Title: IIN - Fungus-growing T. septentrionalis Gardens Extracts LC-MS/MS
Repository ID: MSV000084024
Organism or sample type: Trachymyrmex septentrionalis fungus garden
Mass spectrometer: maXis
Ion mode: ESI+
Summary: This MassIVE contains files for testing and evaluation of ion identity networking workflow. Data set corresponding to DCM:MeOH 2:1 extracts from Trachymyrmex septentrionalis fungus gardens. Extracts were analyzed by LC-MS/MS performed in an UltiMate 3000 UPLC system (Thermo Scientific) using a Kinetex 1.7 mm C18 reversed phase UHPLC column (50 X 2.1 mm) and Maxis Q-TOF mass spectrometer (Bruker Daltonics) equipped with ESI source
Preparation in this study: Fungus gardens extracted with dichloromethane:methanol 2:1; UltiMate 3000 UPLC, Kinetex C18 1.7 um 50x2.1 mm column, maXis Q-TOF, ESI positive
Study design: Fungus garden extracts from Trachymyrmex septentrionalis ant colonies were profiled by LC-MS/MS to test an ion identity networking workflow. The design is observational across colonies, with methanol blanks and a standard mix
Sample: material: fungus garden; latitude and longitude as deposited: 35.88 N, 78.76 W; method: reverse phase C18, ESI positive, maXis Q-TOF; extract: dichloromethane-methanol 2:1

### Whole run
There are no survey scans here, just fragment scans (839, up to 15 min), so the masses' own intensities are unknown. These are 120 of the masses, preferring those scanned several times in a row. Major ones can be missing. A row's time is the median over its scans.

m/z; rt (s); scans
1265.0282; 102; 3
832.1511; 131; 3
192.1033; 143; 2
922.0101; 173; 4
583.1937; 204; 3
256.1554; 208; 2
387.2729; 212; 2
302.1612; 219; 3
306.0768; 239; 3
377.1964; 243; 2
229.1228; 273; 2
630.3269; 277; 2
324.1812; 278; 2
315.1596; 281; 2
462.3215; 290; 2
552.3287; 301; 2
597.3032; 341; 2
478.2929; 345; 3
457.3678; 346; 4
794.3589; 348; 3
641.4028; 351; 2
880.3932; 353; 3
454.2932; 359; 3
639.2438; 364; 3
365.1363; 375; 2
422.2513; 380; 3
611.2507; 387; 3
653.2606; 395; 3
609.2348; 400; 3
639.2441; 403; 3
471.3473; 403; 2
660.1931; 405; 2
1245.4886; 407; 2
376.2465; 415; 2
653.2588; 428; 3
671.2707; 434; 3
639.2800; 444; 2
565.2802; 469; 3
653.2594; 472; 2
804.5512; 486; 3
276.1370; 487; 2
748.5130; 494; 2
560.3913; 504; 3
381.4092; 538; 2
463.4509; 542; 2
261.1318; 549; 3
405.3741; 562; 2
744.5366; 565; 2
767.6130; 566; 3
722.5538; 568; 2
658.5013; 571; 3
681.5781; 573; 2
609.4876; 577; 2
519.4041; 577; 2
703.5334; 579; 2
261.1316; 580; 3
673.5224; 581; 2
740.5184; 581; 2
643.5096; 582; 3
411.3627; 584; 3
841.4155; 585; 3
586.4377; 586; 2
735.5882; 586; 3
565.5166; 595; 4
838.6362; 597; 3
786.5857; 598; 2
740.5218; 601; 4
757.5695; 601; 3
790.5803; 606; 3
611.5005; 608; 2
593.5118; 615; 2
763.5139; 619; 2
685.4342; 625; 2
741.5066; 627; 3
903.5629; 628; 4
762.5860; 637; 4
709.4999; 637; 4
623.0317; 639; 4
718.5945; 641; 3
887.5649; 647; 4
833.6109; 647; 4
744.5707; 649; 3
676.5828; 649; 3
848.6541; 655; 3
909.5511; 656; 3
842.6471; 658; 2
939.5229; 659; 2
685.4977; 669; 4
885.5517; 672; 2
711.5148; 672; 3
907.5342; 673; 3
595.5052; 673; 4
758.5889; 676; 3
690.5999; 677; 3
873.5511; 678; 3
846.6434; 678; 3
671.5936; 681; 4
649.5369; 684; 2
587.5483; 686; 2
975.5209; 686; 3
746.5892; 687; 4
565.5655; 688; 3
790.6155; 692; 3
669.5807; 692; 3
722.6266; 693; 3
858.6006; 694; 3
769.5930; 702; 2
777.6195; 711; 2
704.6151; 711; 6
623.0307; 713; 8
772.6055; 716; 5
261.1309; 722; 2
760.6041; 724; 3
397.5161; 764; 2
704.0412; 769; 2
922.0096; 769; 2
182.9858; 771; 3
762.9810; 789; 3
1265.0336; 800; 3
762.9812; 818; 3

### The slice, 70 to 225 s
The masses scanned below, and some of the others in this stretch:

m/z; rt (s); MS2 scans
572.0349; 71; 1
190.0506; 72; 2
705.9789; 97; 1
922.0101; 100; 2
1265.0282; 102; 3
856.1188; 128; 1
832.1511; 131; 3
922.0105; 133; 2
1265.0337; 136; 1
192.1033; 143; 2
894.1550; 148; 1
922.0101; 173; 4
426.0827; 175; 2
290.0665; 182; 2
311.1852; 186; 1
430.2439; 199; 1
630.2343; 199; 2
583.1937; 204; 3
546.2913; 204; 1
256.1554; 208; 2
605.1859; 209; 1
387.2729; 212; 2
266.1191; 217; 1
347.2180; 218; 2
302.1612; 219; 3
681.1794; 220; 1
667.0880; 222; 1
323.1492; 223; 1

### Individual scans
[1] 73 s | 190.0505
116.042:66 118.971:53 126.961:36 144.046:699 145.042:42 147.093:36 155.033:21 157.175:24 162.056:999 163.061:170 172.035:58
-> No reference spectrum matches. No formula scored well. Precursor loses CO to 162.056, CH2O2 to 144.046.

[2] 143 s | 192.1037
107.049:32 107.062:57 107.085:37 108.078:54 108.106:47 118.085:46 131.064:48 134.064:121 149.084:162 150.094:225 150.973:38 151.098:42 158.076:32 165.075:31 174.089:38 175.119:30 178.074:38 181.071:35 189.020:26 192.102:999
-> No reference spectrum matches. No formula scored well. Precursor loses C2H2O to 150.094. Low-mass fragments fit 118.085 C5H12NO2+.

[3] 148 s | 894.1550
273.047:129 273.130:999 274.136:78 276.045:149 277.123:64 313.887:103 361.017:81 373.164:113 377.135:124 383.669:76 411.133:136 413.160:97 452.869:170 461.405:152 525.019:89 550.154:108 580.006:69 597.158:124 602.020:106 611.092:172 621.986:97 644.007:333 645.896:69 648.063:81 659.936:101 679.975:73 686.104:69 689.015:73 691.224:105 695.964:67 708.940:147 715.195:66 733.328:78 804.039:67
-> Tentative composition C27H43N7O19P3S+. Estimated probability 0.52.
Assigned peaks: 313.887 CHNO14PS+ | 691.224 C26H41N6O12P2+ | 695.964 C17H21N3O19P3S+ | 708.940 C15H16N6O19P3S+

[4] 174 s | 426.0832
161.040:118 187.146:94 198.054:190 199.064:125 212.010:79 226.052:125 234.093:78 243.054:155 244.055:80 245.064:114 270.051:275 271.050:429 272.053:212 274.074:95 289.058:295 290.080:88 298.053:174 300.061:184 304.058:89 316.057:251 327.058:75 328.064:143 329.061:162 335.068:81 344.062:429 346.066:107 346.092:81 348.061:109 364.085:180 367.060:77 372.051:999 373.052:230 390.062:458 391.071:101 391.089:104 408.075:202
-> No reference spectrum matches. No formula scored well. Precursor loses H2O to 408.075, 2 H2O to 390.062, 3 H2O to 372.051.

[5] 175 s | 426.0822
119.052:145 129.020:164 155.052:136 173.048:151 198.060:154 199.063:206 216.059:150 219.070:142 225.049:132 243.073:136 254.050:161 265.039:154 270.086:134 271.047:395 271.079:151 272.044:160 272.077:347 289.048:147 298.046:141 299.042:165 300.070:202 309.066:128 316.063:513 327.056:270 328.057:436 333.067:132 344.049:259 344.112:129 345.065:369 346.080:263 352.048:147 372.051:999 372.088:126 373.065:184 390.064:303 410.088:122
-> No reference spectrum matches. No formula scored well. Precursor loses 2 H2O to 390.064, 3 H2O to 372.051.

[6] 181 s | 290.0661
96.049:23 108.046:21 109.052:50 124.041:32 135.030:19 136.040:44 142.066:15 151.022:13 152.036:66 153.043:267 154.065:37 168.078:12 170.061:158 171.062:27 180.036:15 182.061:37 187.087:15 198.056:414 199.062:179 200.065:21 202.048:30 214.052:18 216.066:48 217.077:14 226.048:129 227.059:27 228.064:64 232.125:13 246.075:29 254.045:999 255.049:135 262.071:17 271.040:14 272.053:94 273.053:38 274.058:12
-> Likely formula C14H11NO6 ([M+H]+, ion C14H12NO6+). Estimated probability 0.98. Likely class: Benzene and substituted derivatives.
Assigned peaks: 136.040 C7H6NO2+ | 170.061 C11H8NO+ | 198.056 C12H8NO2+ loss of C2H4O4 | 216.066 C12H10NO3+ loss of C2H2O3 | 226.048 C13H8NO3+ loss of CH2O2 + H2O | 228.064 C13H10NO3+ loss of CH2O3 | 254.045 C14H8NO4+ loss of 2 H2O | 272.053 C14H10NO5+ loss of H2O
Possible structures for C14H11NO6 [M+H]+ (probability): 5-(3-carboxy-4-hydroxyanilino)-2-hydroxybenzoic acid, O=C(O)c1cc(Nc2ccc(O)c(C(=O)O)c2)ccc1O (18%) | none of these (82%)

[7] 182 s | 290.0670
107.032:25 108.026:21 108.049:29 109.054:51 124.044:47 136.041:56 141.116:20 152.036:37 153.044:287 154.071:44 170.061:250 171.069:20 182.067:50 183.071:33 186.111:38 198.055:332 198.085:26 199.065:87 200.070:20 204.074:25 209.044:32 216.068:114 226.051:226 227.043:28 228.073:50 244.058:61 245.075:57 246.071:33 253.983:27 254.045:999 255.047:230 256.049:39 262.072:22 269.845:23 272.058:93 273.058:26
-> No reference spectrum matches. No formula scored well. Precursor loses 2 H2O to 254.045, CH2O2 + H2O to 226.051, C2H2O3 to 216.068.

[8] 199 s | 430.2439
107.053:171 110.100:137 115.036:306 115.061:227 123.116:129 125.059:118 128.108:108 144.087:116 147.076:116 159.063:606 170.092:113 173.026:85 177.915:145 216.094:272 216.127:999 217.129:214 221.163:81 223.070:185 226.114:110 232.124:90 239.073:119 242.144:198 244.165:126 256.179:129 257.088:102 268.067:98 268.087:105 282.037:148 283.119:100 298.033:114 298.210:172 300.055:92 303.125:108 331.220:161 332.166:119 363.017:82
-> Ion formula C21H36NO8+; adduct and structure open. A better scan would help confirm this. Some main peaks are unassigned, so the spectrum may be mixed.

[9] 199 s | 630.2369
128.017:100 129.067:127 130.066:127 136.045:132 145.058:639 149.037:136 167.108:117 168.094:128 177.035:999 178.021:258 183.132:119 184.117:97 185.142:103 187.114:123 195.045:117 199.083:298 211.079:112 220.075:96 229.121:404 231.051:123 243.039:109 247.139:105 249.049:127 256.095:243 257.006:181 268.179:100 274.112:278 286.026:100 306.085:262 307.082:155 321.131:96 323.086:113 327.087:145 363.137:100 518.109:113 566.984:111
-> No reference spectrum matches. No formula scored well. Low-mass fragments fit 167.108 C10H15O2+, 130.066 C9H8N+.

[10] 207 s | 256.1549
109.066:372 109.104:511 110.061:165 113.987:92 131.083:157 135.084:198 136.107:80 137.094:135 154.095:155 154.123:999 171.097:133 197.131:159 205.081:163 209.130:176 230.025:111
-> Tentative composition C13H22NO4+. A better scan would help confirm this. Some main peaks are unassigned, so the spectrum may be mixed.

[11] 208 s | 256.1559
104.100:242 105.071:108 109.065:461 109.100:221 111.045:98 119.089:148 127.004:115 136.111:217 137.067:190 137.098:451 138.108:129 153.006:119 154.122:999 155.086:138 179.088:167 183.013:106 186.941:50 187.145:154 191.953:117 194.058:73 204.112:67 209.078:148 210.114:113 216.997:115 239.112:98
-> Tentative composition C13H22NO4+. A better scan would help confirm this.

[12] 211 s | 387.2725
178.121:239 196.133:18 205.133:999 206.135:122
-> Ion formula C20H36N4NaO2+; adduct and structure open. Estimated probability 0.98.

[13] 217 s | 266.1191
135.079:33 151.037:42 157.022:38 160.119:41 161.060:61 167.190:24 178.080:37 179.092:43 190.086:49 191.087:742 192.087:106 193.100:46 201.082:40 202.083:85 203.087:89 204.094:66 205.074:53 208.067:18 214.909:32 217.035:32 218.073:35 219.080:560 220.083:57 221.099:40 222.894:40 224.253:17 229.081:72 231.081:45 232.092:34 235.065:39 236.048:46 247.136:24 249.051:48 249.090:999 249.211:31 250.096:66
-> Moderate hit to Anonaine, c1ccc2c(c1)CC1NCCc3cc4c(c-2c31)OCO4; C17H15NO2 as [M+H]+. The formula is firmer than the structure.
Assigned peaks: 191.087 C15H11+ loss of C2H5NO2 | 193.100 C15H13+ loss of C2H3NO2 | 219.080 C16H11O+ loss of CH5NO | 231.081 C17H11O+ loss of H2O + NH3 | 249.090 C17H13O2+ loss of NH3

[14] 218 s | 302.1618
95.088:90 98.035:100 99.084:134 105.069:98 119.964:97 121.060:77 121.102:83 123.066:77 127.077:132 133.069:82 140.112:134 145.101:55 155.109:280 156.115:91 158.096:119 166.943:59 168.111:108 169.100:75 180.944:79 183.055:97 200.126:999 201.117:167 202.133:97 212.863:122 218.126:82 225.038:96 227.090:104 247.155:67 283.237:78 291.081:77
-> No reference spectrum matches. No formula scored well. Precursor loses C8H13NO5 to 99.084. Low-mass fragments fit 158.096 C11H12N+, 145.101 C11H13+, 127.077 C7H11O2+, 121.102 C9H13+.

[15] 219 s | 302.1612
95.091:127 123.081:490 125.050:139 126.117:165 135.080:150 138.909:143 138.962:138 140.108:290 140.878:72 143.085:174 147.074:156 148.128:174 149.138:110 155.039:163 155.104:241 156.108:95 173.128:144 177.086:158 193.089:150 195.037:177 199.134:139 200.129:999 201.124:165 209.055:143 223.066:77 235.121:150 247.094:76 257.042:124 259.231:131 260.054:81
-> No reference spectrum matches. No formula scored well. Precursor loses C6H10O5 to 140.108. Low-mass fragments fit 149.138 C5H17N4O+, 143.085 C11H11+, 140.108 C8H14NO+, 123.081 C8H11O+.

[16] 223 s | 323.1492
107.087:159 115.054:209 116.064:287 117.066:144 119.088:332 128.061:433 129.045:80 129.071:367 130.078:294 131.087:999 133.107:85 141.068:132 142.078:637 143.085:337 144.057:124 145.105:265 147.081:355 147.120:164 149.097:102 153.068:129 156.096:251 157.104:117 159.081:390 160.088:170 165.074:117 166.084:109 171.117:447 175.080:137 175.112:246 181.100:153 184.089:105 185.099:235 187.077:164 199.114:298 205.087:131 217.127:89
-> Likely formula C17H22O6 ([M+H]+, ion C17H23O6+).

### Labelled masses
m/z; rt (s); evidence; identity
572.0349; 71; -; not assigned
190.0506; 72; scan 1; not assigned
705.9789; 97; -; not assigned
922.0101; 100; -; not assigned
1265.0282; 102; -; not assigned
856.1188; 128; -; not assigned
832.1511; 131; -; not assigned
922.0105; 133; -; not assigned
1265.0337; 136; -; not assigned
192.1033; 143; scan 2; not assigned
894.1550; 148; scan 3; tentatively C27H43N7O19P3S+
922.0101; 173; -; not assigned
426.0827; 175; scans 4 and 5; not assigned
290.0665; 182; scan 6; probably C14H11NO6 [M+H]+
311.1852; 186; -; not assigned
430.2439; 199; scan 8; probably C21H36NO8+ (the spectrum may be mixed)
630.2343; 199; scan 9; not assigned
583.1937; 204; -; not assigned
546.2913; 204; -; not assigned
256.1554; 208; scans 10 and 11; tentatively C13H22NO4+ (the spectrum may be mixed)
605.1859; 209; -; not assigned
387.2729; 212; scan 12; C20H36N4NaO2+
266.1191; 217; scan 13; tentatively Anonaine or an isomer, C17H15NO2 [M+H]+
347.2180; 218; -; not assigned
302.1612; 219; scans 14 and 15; not assigned
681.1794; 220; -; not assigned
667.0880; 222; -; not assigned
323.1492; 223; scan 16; probably C17H22O6 [M+H]+